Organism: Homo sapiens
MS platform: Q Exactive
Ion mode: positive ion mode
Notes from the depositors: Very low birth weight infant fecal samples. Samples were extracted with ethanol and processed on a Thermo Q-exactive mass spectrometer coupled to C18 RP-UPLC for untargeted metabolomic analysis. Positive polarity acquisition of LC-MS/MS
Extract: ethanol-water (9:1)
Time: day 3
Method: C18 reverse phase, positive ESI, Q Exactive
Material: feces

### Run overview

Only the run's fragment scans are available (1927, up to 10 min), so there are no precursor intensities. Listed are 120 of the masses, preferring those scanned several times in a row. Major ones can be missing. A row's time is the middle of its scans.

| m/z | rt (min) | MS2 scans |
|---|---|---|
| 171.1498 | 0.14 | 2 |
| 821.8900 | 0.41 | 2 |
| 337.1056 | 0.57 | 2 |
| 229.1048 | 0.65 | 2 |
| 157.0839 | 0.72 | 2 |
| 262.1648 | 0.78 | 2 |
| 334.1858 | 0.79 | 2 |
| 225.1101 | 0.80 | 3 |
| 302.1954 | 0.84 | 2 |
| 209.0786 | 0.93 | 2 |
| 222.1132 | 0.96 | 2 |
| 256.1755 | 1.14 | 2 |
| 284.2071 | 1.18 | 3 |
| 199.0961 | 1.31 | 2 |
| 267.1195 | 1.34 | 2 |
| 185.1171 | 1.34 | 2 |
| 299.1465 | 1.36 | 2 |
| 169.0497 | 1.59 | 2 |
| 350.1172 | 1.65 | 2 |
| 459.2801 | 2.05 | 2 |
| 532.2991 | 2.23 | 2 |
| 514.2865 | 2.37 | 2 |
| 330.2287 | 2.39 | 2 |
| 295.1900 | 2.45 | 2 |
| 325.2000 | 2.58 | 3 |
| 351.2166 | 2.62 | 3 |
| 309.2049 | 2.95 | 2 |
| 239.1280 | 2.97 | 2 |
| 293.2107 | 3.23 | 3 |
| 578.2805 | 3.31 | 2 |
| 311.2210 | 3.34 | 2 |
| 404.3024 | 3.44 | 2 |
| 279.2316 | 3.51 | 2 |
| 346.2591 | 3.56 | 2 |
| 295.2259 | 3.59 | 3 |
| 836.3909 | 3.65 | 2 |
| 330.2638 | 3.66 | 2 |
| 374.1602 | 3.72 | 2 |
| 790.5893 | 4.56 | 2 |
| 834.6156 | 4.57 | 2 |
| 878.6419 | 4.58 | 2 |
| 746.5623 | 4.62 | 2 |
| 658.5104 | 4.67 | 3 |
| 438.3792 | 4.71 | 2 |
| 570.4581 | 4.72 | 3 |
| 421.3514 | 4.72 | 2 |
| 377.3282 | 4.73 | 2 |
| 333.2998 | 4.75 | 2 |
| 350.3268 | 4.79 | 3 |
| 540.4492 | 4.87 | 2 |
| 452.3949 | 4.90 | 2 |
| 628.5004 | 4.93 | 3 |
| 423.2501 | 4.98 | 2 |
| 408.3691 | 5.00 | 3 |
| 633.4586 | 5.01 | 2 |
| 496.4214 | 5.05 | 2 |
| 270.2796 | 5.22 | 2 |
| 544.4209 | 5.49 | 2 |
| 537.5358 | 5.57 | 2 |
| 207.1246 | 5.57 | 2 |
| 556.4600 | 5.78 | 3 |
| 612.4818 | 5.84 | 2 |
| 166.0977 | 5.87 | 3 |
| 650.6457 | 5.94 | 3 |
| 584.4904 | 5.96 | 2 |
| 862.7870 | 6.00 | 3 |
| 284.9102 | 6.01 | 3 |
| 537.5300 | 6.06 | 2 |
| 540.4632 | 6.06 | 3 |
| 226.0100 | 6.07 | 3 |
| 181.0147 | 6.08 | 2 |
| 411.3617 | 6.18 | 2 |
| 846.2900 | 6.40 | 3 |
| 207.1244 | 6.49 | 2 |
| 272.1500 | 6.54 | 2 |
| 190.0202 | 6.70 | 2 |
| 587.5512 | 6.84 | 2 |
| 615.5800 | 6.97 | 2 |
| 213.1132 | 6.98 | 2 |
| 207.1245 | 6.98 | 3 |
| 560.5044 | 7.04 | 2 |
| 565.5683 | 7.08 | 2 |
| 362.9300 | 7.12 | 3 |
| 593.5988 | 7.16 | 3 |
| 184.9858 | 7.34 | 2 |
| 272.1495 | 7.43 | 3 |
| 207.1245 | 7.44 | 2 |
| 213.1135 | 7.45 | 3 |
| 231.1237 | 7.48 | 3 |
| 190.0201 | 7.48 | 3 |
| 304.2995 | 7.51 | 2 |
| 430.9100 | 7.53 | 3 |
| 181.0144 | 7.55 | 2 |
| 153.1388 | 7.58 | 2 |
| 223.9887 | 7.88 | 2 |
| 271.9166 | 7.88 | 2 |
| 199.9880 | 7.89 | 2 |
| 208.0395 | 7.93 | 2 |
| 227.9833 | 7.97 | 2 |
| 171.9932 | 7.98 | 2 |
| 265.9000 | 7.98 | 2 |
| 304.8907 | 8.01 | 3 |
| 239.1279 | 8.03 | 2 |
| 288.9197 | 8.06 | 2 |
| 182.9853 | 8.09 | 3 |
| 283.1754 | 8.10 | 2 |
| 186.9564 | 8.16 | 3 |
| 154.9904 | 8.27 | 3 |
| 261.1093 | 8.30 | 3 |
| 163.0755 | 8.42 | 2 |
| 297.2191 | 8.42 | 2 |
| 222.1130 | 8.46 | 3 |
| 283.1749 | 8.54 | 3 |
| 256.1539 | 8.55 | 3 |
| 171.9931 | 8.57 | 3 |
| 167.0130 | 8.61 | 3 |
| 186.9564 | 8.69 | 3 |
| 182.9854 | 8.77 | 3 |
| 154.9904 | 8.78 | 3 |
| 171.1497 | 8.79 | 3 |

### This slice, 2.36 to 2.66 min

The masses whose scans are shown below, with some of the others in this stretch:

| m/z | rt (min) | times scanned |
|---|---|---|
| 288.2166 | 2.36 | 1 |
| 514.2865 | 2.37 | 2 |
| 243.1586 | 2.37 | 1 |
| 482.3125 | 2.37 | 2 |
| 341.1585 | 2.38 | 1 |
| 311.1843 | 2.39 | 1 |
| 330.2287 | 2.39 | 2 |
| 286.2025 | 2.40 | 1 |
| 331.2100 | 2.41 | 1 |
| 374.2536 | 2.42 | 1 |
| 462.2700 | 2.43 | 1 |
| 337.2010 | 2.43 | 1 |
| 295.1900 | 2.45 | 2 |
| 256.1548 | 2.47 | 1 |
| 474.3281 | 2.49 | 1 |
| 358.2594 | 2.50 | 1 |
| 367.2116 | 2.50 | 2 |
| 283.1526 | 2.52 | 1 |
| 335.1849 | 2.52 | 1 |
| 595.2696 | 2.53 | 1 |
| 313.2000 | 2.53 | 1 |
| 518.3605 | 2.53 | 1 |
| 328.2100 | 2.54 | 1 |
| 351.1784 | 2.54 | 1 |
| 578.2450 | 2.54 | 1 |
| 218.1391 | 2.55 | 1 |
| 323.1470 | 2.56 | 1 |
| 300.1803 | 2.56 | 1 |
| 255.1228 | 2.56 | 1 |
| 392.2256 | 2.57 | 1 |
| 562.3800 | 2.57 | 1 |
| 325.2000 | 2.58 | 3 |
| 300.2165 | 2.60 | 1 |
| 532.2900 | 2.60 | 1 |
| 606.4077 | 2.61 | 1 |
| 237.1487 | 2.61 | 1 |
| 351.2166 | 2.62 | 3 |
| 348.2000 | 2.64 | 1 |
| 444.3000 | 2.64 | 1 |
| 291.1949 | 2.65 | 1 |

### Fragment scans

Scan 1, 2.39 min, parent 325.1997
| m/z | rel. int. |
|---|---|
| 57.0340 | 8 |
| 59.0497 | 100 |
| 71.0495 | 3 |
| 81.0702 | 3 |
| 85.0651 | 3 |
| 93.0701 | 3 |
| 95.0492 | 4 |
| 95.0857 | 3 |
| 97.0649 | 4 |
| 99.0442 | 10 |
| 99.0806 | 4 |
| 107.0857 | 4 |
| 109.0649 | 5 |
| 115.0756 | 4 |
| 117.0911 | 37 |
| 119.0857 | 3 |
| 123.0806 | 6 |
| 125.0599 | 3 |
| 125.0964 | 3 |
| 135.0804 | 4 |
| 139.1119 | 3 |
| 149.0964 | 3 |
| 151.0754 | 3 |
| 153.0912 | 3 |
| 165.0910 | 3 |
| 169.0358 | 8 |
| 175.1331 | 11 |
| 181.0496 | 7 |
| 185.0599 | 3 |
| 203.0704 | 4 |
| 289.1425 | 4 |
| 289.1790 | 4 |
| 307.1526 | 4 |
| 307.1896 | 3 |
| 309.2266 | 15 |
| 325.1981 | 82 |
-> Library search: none. Tentative formulas, best first: C18H29O5+, score 0.76. Under C18H29O5+: assigned product ions: 181.0496 C9H9O4+, 175.1331 C9H19O3+, 123.0806 C8H11O+, 117.0911 C6H13O2+, 109.0649 C7H9O+, 107.0857 C8H11+, 99.0442 C5H7O2+, 97.0649 C6H9O+, 59.0497 C3H7O+, 57.0340 C3H5O+.

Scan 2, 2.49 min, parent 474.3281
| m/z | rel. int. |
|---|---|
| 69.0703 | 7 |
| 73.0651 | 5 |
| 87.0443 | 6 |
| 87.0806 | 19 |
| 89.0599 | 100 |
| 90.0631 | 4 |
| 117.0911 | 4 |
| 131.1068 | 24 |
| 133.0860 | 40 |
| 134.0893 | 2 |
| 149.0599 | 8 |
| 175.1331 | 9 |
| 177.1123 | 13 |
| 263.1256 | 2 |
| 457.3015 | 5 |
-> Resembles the [M+NH4]+ spectrum of undecaethylene glycol (OCCOCCOCCOCCOCCOCCOCCOCCOCCOCCOCCO, m/z 520.3328); the precursor differs by -CH2O2. That gives C21H44O10 ([M+NH4]+). The link is tentative.
Fragment ions:
73.0651: C4H9O+
87.0443: C4H7O2+
87.0806: C5H11O+
89.0599: C4H9O2+
131.1068: C7H15O2+
133.0860: C6H13O3+
175.1331: C9H19O3+
177.1123: C8H17O4+
457.3015: C21H45O10+ (loss of NH3)

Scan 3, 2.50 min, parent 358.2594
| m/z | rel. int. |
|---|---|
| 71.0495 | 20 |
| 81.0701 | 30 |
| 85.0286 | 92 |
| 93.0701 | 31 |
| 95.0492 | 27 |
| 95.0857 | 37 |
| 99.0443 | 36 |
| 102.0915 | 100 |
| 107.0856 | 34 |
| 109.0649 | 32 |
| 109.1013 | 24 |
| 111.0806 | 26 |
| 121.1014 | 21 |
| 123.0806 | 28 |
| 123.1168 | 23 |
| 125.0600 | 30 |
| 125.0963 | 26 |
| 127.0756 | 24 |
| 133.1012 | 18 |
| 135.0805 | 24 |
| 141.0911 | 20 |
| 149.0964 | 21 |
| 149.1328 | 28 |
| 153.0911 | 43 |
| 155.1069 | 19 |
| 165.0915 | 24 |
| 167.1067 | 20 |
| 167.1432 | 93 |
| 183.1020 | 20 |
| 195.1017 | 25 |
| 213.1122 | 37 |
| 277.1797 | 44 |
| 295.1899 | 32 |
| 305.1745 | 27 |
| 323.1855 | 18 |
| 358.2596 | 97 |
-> Ion formula probably C19H36NO5+.
Fragment ions:
71.0495: C4H7O+
81.0701: C6H9+
85.0286: C4H5O2+
93.0701: C7H9+
95.0492: C6H7O+
95.0857: C7H11+
99.0443: C5H7O2+
102.0915: C5H12NO+
107.0856: C8H11+
109.0649: C7H9O+
109.1013: C8H13+
111.0806: C7H11O+
121.1014: C9H13+
123.0806: C8H11O+
123.1168: C9H15+
125.0600: C7H9O2+
125.0963: C8H13O+
127.0756: C7H11O2+
133.1012: C10H13+
135.0805: C9H11O+
141.0911: C8H13O2+
149.0964: C10H13O+
149.1328: C11H17+
153.0911: C9H13O2+
155.1069: C9H15O2+
165.0915: C10H13O2+
167.1067: C10H15O2+
167.1432: C11H19O+
183.1020: C10H15O3+
195.1017: C11H15O3+
213.1122: C11H17O4+
277.1797: C17H25O3+
295.1899: C17H27O4+
358.2596: precursor

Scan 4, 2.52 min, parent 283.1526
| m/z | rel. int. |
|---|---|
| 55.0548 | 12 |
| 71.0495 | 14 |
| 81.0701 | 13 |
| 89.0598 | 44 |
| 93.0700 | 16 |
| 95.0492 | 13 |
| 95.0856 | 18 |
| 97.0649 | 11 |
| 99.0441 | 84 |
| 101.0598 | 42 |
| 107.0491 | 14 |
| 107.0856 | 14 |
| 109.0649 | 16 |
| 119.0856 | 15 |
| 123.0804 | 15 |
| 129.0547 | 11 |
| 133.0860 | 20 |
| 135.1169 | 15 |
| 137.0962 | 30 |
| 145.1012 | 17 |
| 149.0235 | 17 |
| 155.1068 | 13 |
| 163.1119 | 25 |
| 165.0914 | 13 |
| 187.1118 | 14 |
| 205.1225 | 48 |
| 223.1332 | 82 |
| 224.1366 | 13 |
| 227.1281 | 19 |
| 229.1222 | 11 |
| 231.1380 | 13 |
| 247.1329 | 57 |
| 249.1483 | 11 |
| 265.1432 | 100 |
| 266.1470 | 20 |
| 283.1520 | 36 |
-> C15H23O5+; most likely C15H22O5 as [M+H]+. No structure assigned.
Fragment ions:
55.0548: C4H7+
71.0495: C4H7O+
81.0701: C6H9+
89.0598: C4H9O2+
93.0700: C7H9+
95.0492: C6H7O+
95.0856: C7H11+
97.0649: C6H9O+
99.0441: C5H7O2+
101.0598: C5H9O2+
107.0491: C7H7O+
107.0856: C8H11+
109.0649: C7H9O+
119.0856: C9H11+
123.0804: C8H11O+
129.0547: C6H9O3+
133.0860: C6H13O3+
135.1169: C10H15+
137.0962: C9H13O+
145.1012: C11H13+
149.0235: C8H5O3+
155.1068: C9H15O2+
163.1119: C11H15O+
165.0914: C10H13O2+
187.1118: C13H15O+
205.1225: C13H17O2+ (loss of C2H6O3)
223.1332: C13H19O3+ (loss of C2H4O2)
227.1281: C12H19O4+ (loss of C3H4O)
229.1222: C15H17O2+ (loss of 3 H2O)
247.1329: C15H19O3+ (loss of 2 H2O)
265.1432: C15H21O4+ (loss of H2O)
283.1520: precursor
Structure candidates for C15H22O5 [M+H]+, most likely first:
artemisinin, CC1CCC2C(C)C(=O)OC3OC4(C)CCC1C32OO4 0.14
CC1CCC2CC(=O)OC3(C)OC4(C)CCC1C23OO4 0.07
CC1COC2OC3(C)CCC4C(C)C(=O)CC1C24OO3 0.04
something else 0.75

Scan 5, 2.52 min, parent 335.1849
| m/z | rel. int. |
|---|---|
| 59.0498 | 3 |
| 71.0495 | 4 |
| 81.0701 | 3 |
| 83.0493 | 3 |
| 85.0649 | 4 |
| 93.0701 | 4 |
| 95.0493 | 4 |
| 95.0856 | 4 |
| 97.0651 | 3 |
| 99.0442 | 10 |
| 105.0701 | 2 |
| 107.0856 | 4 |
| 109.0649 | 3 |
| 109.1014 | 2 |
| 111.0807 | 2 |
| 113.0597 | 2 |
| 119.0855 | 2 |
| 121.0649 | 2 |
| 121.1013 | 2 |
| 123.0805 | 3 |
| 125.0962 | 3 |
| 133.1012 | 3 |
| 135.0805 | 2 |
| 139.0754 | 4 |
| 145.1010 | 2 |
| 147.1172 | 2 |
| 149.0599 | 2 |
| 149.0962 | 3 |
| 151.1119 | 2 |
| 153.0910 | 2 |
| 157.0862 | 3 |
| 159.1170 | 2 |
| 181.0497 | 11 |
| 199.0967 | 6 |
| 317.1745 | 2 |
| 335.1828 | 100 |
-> C17H28NaO5+; most likely C17H28O5 as [M+Na]+. No structure assigned. This scan alone may not settle the call.
Fragment ions:
59.0498: C3H7O+
71.0495: C4H7O+
81.0701: C6H9+
83.0493: C5H7O+
85.0649: C5H9O+
93.0701: C7H9+
95.0493: C6H7O+
95.0856: C7H11+
97.0651: C6H9O+
99.0442: C5H7O2+
105.0701: C8H9+
107.0856: C8H11+
109.0649: C7H9O+
109.1014: C8H13+
111.0807: C7H11O+
113.0597: C6H9O2+
119.0855: C9H11+
121.0649: C8H9O+
121.1013: C9H13+
123.0805: C8H11O+
125.0962: C8H13O+
133.1012: C10H13+
135.0805: C9H11O+
139.0754: C8H11O2+
145.1010: C11H13+
147.1172: C11H15+
149.0599: C9H9O2+
149.0962: C10H13O+
151.1119: C10H15O+
153.0910: C9H13O2+
157.0862: C8H13O3+
159.1170: C12H15+
181.0497: C9H9O4+
199.0967: C10H15O4+
317.1745: C17H26NaO4+ (loss of H2O)
335.1828: precursor

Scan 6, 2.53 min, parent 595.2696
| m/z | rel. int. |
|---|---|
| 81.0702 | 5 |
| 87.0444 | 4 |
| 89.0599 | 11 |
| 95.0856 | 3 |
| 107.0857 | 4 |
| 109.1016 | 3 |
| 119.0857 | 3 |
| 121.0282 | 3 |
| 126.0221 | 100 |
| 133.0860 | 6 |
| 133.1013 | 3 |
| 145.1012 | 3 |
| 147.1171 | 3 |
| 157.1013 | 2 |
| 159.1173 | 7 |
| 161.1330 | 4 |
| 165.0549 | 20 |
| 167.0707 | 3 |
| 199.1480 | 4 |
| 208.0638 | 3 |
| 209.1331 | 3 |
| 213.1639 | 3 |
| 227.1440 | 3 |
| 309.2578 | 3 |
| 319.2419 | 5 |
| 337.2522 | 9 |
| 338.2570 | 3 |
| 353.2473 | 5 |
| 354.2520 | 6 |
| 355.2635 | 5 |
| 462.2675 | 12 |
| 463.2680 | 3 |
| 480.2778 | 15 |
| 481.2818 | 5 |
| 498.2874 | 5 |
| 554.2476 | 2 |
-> Ion formula probably C26H47N2O9S2+. This ion alone may not settle the call.
Fragment ions:
81.0702: C6H9+
89.0599: C4H9O2+
107.0857: C8H11+
126.0221: C2H8NO3S+
133.0860: C6H13O3+
159.1173: C12H15+
161.1330: C12H17+
165.0549: C9H9O3+
355.2635: C24H35O2+
498.2874: C26H44NO6S+ (loss of H3NO3S)

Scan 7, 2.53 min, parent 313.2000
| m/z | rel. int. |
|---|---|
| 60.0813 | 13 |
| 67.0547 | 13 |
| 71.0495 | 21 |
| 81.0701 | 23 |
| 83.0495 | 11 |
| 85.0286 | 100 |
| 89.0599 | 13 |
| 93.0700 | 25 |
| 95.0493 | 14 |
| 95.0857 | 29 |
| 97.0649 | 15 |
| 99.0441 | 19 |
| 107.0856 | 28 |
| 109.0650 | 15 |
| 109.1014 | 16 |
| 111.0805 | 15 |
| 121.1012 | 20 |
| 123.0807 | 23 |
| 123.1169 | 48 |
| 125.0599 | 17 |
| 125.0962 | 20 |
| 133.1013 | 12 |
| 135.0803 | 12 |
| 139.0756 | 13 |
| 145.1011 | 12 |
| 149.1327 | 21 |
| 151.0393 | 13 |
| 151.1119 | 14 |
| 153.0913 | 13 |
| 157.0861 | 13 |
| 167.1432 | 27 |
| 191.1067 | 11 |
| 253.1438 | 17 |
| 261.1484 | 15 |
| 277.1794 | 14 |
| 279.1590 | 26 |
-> Ion formula probably C17H29O5+. This scan alone may not settle the call.
Fragment ions:
67.0547: C5H7+
71.0495: C4H7O+
81.0701: C6H9+
83.0495: C5H7O+
85.0286: C4H5O2+
93.0700: C7H9+
95.0493: C6H7O+
95.0857: C7H11+
97.0649: C6H9O+
99.0441: C5H7O2+
107.0856: C8H11+
109.0650: C7H9O+
109.1014: C8H13+
111.0805: C7H11O+
121.1012: C9H13+
123.0807: C8H11O+
123.1169: C9H15+
125.0599: C7H9O2+
125.0962: C8H13O+
133.1013: C10H13+
135.0803: C9H11O+
139.0756: C8H11O2+
145.1011: C11H13+
149.1327: C11H17+
151.0393: C8H7O3+
151.1119: C10H15O+
153.0913: C9H13O2+
157.0861: C8H13O3+
167.1432: C11H19O+
253.1438: C14H21O4+ (loss of C3H8O)
261.1484: C16H21O3+
277.1794: C17H25O3+ (loss of 2 H2O)
279.1590: C16H23O4+

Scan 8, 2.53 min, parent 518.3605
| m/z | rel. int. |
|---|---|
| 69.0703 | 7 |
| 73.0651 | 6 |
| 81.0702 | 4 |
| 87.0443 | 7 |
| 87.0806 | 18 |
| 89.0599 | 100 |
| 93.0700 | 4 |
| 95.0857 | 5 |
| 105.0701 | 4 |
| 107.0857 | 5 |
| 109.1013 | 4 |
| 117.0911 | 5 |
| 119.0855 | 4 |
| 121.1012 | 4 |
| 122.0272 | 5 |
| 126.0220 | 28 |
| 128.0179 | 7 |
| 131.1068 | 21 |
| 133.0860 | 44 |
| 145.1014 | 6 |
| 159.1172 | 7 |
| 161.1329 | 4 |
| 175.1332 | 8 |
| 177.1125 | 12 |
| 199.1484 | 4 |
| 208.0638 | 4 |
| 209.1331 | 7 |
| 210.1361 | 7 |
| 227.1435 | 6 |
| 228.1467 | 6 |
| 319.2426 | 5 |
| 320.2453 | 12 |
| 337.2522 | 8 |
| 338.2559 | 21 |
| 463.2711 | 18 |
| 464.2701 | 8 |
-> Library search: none. No formula scored well. Low-mass fragments fit 159.1172 C12H15+, 145.1014 C11H13+, 107.0857 C8H11+, 89.0599 C4H9O2+, 87.0806 C5H11O+, 87.0443 C4H7O2+, 73.0651 C4H9O+, 69.0703 C5H9+. Possible markers: 89.0599 (polyethylene glycol unit).

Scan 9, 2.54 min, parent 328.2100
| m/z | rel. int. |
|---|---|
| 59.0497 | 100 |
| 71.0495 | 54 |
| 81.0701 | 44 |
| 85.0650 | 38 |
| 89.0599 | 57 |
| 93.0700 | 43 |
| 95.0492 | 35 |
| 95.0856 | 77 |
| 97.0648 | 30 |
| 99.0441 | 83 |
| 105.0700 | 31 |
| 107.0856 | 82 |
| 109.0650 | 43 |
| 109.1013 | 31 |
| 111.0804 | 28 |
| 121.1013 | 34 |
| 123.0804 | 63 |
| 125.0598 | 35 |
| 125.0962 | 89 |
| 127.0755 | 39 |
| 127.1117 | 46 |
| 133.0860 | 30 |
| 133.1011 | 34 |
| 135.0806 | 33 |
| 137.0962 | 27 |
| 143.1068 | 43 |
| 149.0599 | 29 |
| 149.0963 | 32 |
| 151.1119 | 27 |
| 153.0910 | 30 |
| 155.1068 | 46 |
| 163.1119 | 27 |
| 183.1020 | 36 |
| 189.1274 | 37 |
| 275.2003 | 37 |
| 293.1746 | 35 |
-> Ion formula probably C17H30NO5+. This scan alone may not settle the call.
Fragment ions:
59.0497: C3H7O+
71.0495: C4H7O+
81.0701: C6H9+
85.0650: C5H9O+
93.0700: C7H9+
95.0492: C6H7O+
95.0856: C7H11+
97.0648: C6H9O+
99.0441: C5H7O2+
105.0700: C8H9+
107.0856: C8H11+
109.0650: C7H9O+
109.1013: C8H13+
111.0804: C7H11O+
121.1013: C9H13+
123.0804: C8H11O+
125.0598: C7H9O2+
125.0962: C8H13O+
127.0755: C7H11O2+
127.1117: C8H15O+
133.1011: C10H13+
135.0806: C9H11O+
137.0962: C9H13O+
143.1068: C8H15O2+
149.0599: C9H9O2+
149.0963: C10H13O+
151.1119: C10H15O+
153.0910: C9H13O2+
155.1068: C9H15O2+
163.1119: C11H15O+
183.1020: C10H15O3+
293.1746: C17H25O4+ (loss of H2O + NH3)

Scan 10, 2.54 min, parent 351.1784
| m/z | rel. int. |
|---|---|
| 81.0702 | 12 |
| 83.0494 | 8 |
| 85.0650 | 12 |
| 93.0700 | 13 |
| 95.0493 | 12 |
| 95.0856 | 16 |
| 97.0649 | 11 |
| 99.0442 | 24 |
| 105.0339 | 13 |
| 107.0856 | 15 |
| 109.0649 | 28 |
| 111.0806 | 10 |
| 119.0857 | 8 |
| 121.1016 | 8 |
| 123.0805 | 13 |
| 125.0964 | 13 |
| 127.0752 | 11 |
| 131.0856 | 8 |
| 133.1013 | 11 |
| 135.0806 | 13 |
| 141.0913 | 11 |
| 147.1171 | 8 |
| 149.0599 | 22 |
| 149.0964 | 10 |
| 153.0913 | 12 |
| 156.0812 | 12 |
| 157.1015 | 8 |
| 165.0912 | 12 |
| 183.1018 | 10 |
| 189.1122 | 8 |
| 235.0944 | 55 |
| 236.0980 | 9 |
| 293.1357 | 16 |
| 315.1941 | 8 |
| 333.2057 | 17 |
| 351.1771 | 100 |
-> C17H28NaO6+; most likely C17H28O6 as [M+Na]+. No structure assigned. This scan alone may not settle the call.
Fragment ions:
81.0702: C6H9+
83.0494: C5H7O+
85.0650: C5H9O+
93.0700: C7H9+
95.0493: C6H7O+
95.0856: C7H11+
97.0649: C6H9O+
99.0442: C5H7O2+
105.0339: C7H5O+
107.0856: C8H11+
109.0649: C7H9O+
111.0806: C7H11O+
119.0857: C9H11+
121.1016: C9H13+
123.0805: C8H11O+
125.0964: C8H13O+
127.0752: C7H11O2+
131.0856: C10H11+
133.1013: C10H13+
135.0806: C9H11O+
141.0913: C8H13O2+
147.1171: C11H15+
149.0599: C9H9O2+
149.0964: C10H13O+
153.0913: C9H13O2+
157.1015: C12H13+
165.0912: C10H13O2+
183.1018: C10H15O3+
189.1122: C9H17O4+
235.0944: C11H16NaO4+
293.1357: C14H22NaO5+ (loss of C3H6O)
351.1771: precursor

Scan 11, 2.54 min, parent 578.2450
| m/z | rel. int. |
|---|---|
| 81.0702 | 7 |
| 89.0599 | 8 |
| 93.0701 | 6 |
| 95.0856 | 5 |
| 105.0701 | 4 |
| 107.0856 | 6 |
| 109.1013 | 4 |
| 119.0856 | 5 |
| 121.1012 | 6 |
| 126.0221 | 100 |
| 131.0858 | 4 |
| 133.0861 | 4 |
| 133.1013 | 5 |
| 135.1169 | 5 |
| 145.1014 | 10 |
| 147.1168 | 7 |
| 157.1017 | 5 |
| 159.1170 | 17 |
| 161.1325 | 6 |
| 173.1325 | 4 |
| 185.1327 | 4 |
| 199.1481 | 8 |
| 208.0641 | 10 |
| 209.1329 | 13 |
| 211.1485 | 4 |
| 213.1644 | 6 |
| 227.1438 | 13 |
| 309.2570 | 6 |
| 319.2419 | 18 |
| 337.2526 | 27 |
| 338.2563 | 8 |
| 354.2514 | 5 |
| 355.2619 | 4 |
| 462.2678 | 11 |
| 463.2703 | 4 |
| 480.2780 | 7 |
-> The ion is C26H44NO9S2+. Class: Steroids and steroid derivatives.
Fragment ions:
81.0702: C6H9+
89.0599: C4H9O2+
93.0701: C7H9+
95.0856: C7H11+
105.0701: C8H9+
107.0856: C8H11+
109.1013: C8H13+
119.0856: C9H11+
121.1012: C9H13+
126.0221: C2H8NO3S+
133.1013: C10H13+
135.1169: C10H15+
145.1014: C11H13+
147.1168: C11H15+
157.1017: C12H13+
159.1170: C12H15+
161.1325: C12H17+
199.1481: C15H19+
208.0641: C7H14NO4S+
209.1329: C16H17+
213.1644: C16H21+
227.1438: C16H19O+
309.2570: C23H33+
319.2419: C24H31+
337.2526: C24H33O+
355.2619: C24H35O2+
462.2678: C22H40NO9+
480.2780: C26H42NO5S+ (loss of H2O4S)

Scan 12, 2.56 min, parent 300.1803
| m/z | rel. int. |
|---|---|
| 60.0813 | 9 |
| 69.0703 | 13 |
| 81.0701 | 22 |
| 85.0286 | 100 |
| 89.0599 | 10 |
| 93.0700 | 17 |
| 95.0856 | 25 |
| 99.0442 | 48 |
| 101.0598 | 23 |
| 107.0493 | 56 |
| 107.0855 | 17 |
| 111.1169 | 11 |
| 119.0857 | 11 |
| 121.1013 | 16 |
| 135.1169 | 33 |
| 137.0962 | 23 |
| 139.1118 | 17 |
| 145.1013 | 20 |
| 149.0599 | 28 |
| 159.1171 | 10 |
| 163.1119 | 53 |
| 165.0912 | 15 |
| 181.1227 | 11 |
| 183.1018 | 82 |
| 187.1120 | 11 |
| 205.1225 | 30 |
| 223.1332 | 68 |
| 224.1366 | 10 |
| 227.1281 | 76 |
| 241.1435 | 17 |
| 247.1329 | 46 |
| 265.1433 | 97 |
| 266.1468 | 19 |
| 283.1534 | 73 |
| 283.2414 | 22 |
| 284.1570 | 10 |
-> acylcarnitine; CAR 8:2;O; C15H25NO5; [M+H]+.
Fragment ions:
60.0813: C3H10N+
69.0703: C5H9+
81.0701: C6H9+
85.0286: C4H5O2+
89.0599: C4H9O2+
93.0700: C7H9+
95.0856: C7H11+
99.0442: C5H7O2+
101.0598: C5H9O2+
107.0493: C7H7O+
107.0855: C8H11+
111.1169: C8H15+
119.0857: C9H11+
121.1013: C9H13+
135.1169: C10H15+
137.0962: C9H13O+
139.1118: C9H15O+
145.1013: C11H13+
149.0599: C9H9O2+
159.1171: C12H15+
163.1119: C11H15O+
165.0912: C10H13O2+
181.1227: C11H17O2+
183.1018: C10H15O3+
187.1120: C13H15O+
205.1225: C13H17O2+
223.1332: C13H19O3+ (loss of C2H7NO2)
227.1281: C12H19O4+ (loss of C3H7NO)
241.1435: C13H21O4+ (loss of C2H5NO)
247.1329: C15H19O3+ (loss of 2 H2O + NH3)
265.1433: C15H21O4+ (loss of H2O + NH3)
283.1534: C15H23O5+ (loss of NH3)

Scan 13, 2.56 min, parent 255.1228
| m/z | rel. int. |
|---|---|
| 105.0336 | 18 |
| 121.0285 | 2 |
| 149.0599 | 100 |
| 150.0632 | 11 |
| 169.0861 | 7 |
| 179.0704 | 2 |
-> [M+H]+ of C13H18O5, probably 2-[2-(2-hydroxyethoxy)ethoxy]ethyl benzoate, O=C(OCCOCCOCCO)c1ccccc1. Class: Benzene and substituted derivatives.
Fragment ions:
105.0336: C7H5O+ benzoyl
149.0599: C9H9O2+
169.0861: C9H13O3+ (loss of C4H6O2)
Structure candidates for C13H18O5 [M+H]+, most likely first:
2-[2-(2-hydroxyethoxy)ethoxy]ethyl benzoate, O=C(OCCOCCOCCO)c1ccccc1 0.79
something else 0.21

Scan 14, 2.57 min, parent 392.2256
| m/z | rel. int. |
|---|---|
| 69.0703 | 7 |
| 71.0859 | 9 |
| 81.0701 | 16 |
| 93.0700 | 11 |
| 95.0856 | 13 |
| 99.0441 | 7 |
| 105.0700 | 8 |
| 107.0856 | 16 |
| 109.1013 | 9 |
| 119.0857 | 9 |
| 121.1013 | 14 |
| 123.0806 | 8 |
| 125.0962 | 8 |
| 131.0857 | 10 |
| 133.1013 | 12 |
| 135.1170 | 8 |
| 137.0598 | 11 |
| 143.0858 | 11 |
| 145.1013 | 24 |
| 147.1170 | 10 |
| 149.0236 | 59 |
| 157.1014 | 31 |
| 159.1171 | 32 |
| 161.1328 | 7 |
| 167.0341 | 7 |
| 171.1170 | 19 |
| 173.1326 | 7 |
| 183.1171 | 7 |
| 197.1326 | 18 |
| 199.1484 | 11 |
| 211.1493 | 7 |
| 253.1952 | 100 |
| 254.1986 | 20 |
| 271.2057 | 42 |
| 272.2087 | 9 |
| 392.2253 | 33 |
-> Ion formula probably C22H34NO3S+.
Fragment ions:
69.0703: C5H9+
71.0859: C5H11+
81.0701: C6H9+
93.0700: C7H9+
95.0856: C7H11+
99.0441: C5H7O2+
105.0700: C8H9+
107.0856: C8H11+
109.1013: C8H13+
119.0857: C9H11+
121.1013: C9H13+
123.0806: C8H11O+
125.0962: C8H13O+
131.0857: C10H11+
133.1013: C10H13+
135.1170: C10H15+
137.0598: C8H9O2+
143.0858: C11H11+
145.1013: C11H13+
147.1170: C11H15+
149.0236: C8H5O3+
157.1014: C12H13+
159.1171: C12H15+
161.1328: C12H17+
171.1170: C13H15+
173.1326: C13H17+
183.1171: C14H15+
197.1326: C15H17+
199.1484: C15H19+
211.1493: C16H19+
253.1952: C19H25+
271.2057: C19H27O+
392.2253: precursor

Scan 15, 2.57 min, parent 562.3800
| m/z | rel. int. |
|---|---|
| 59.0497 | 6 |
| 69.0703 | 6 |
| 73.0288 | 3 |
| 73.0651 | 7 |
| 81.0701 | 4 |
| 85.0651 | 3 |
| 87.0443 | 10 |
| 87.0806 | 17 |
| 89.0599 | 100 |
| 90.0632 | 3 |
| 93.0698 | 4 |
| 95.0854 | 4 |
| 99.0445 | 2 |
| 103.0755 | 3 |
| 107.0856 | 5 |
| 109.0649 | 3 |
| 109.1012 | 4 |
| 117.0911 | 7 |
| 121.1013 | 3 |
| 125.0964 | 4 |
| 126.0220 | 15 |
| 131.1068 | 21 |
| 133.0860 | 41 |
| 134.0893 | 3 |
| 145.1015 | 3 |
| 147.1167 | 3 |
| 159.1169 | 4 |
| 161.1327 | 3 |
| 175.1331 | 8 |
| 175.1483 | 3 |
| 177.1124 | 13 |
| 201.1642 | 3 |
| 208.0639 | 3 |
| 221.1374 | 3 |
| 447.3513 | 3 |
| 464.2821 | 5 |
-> C25H56NO12+; most likely C25H52O12 as [M+NH4]+. No structure assigned. Class: Organooxygen compounds.
Fragment ions:
59.0497: C3H7O+
69.0703: C5H9+
73.0651: C4H9O+
87.0443: C4H7O2+
87.0806: C5H11O+
89.0599: C4H9O2+
107.0856: C8H11+
117.0911: C6H13O2+
131.1068: C7H15O2+
133.0860: C6H13O3+
175.1331: C9H19O3+
177.1124: C8H17O4+

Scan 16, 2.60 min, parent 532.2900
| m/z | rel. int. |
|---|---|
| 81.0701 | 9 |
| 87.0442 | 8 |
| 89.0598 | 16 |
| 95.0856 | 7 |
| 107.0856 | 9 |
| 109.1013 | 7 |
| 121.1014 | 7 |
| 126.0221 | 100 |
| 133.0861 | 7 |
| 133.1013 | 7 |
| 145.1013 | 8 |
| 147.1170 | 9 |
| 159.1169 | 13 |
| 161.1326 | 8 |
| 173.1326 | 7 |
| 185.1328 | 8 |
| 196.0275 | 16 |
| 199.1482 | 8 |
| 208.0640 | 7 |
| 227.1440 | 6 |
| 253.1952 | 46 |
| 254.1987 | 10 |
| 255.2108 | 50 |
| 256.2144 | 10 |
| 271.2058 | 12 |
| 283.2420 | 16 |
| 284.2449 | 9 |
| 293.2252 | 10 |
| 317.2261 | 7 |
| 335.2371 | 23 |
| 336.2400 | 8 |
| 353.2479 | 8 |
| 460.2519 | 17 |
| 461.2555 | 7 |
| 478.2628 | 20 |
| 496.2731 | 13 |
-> C26H46NO8S+; most likely C26H45NO8S as [M+H]+. No structure assigned. Class: Steroids and steroid derivatives.
Fragment ions:
81.0701: C6H9+
87.0442: C4H7O2+
89.0598: C4H9O2+
95.0856: C7H11+
107.0856: C8H11+
109.1013: C8H13+
121.1014: C9H13+
126.0221: C2H8NO3S+
133.0861: C6H13O3+
133.1013: C10H13+
145.1013: C11H13+
147.1170: C11H15+
159.1169: C12H15+
161.1326: C12H17+
173.1326: C13H17+
185.1328: C14H17+
196.0275: C5H10NO5S+
199.1482: C15H19+
208.0640: C7H14NO4S+
227.1440: C16H19O+
253.1952: C19H25+
255.2108: C19H27+
271.2058: C19H27O+
283.2420: C21H31+
317.2261: C24H29+
335.2371: C24H31O+
353.2479: C24H33O2+
460.2519: C26H38NO4S+
478.2628: C26H40NO5S+ (loss of 3 H2O)
496.2731: C26H42NO6S+ (loss of 2 H2O)

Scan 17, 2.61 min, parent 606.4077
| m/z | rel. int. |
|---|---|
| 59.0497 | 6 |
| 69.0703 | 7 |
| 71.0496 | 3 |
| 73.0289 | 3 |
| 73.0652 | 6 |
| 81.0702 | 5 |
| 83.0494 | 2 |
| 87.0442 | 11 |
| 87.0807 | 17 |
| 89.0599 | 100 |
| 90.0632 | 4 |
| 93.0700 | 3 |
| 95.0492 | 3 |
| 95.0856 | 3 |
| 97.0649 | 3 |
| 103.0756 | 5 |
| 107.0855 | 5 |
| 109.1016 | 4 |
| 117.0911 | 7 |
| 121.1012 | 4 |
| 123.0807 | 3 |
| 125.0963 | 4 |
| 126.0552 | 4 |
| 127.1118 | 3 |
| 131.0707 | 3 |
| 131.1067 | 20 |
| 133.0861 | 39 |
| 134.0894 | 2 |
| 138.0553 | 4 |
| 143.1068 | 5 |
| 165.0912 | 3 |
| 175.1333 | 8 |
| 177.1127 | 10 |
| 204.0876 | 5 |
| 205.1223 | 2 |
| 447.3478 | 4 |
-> C27H60NO13+; most likely C27H56O13 as [M+NH4]+. No structure assigned. Class: Organooxygen compounds.
Fragment ions:
59.0497: C3H7O+
69.0703: C5H9+
73.0652: C4H9O+
81.0702: C6H9+
87.0442: C4H7O2+
87.0807: C5H11O+
89.0599: C4H9O2+
103.0756: C5H11O2+
107.0855: C8H11+
109.1016: C8H13+
117.0911: C6H13O2+
125.0963: C8H13O+
131.1067: C7H15O2+
133.0861: C6H13O3+
143.1068: C8H15O2+
175.1333: C9H19O3+
177.1127: C8H17O4+
204.0876: C8H14NO5+
Structure candidates for C27H56O13 [M+NH4]+, most likely first:
CCCOCCOCCOCCOCCOCCOCCOCCOCCOCCOCCOCCOCCO 0.28
CC(C)OCCOCCOCCOCCOCCOCCOCCOCCOCCOCCOCCOCCO 0.24
something else 0.48

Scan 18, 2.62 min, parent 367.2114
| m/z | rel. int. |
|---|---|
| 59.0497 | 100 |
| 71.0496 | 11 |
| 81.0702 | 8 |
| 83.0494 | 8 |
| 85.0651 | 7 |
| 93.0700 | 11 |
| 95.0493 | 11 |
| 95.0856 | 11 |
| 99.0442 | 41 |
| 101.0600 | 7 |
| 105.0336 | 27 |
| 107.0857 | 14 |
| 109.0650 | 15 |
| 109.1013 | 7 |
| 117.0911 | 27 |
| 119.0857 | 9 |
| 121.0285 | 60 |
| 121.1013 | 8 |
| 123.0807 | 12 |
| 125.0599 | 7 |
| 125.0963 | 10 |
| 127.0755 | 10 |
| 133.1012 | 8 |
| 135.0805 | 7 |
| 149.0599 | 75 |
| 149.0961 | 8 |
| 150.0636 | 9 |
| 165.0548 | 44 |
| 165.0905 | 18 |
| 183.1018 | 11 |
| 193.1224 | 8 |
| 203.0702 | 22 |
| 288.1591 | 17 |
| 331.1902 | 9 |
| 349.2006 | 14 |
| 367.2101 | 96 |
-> C20H31O6+; most likely C20H30O6 as [M+H]+. No structure assigned.
Fragment ions:
59.0497: C3H7O+
71.0496: C4H7O+
81.0702: C6H9+
83.0494: C5H7O+
85.0651: C5H9O+
93.0700: C7H9+
95.0493: C6H7O+
95.0856: C7H11+
99.0442: C5H7O2+
101.0600: C5H9O2+
105.0336: C7H5O+
107.0857: C8H11+
109.0650: C7H9O+
109.1013: C8H13+
117.0911: C6H13O2+
119.0857: C9H11+
121.0285: C7H5O2+
121.1013: C9H13+
123.0807: C8H11O+
125.0599: C7H9O2+
125.0963: C8H13O+
127.0755: C7H11O2+
133.1012: C10H13+
135.0805: C9H11O+
149.0599: C9H9O2+
149.0961: C10H13O+
165.0548: C9H9O3+
165.0905: C10H13O2+
183.1018: C10H15O3+
193.1224: C12H17O2+
331.1902: C20H27O4+ (loss of 2 H2O)
349.2006: C20H29O5+ (loss of H2O)
367.2101: precursor

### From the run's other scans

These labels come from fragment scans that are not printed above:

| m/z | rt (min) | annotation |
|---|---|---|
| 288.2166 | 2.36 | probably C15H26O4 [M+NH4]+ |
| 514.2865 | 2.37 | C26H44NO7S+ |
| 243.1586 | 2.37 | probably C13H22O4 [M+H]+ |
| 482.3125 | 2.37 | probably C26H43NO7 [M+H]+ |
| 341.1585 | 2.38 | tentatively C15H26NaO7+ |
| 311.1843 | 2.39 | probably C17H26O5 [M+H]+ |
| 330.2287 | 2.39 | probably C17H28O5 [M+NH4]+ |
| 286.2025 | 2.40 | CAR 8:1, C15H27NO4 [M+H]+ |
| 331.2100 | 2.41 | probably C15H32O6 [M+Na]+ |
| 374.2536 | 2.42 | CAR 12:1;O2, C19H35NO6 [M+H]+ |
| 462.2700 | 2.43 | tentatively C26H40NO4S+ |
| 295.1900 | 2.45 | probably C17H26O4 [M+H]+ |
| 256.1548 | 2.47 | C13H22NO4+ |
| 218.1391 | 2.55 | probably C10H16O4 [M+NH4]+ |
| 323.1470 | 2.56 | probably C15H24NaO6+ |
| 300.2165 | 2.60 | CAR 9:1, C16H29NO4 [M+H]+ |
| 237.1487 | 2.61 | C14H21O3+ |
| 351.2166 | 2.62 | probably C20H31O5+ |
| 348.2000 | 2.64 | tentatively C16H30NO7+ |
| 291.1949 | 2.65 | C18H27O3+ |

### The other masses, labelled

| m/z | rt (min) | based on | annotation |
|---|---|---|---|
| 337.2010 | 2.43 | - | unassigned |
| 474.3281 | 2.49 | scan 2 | probably C21H44O10 [M+NH4]+ |
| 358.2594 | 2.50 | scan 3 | tentatively C19H36NO5+ |
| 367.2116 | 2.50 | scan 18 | probably C20H30O6 [M+H]+ |
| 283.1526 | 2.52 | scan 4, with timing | probably [M+H-NH3]+ of the molecule that gives 300.1803 (CAR 8:2;O) |
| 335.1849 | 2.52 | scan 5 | probably C17H28O5 [M+Na]+ |
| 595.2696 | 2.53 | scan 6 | tentatively C26H47N2O9S2+ |
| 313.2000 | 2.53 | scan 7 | tentatively C17H29O5+ |
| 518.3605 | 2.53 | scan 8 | unassigned |
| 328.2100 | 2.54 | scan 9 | tentatively C17H30NO5+ |
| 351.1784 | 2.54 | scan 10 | probably C17H28O6 [M+Na]+ |
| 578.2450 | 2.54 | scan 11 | C26H44NO9S2+ |
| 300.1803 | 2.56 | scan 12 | CAR 8:2;O, C15H25NO5 [M+H]+ |
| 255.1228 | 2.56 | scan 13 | likely 2-[2-(2-hydroxyethoxy)ethoxy]ethyl benzoate, C13H18O5 [M+H]+, usually a lab contaminant |
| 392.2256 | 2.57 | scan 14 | tentatively C22H34NO3S+ |
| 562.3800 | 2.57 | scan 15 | probably C25H52O12 [M+NH4]+ |
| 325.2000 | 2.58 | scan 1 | unassigned |
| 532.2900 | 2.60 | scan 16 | probably C26H45NO8S [M+H]+ |
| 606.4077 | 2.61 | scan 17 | probably C27H56O13 [M+NH4]+ |
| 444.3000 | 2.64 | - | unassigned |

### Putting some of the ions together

- At 2.56 min, 2 masses probably come from one molecule, CAR 8:2;O (C15H25NO5): 300.1803 [M+H]+ and 283.1526 [M+H-NH3]+.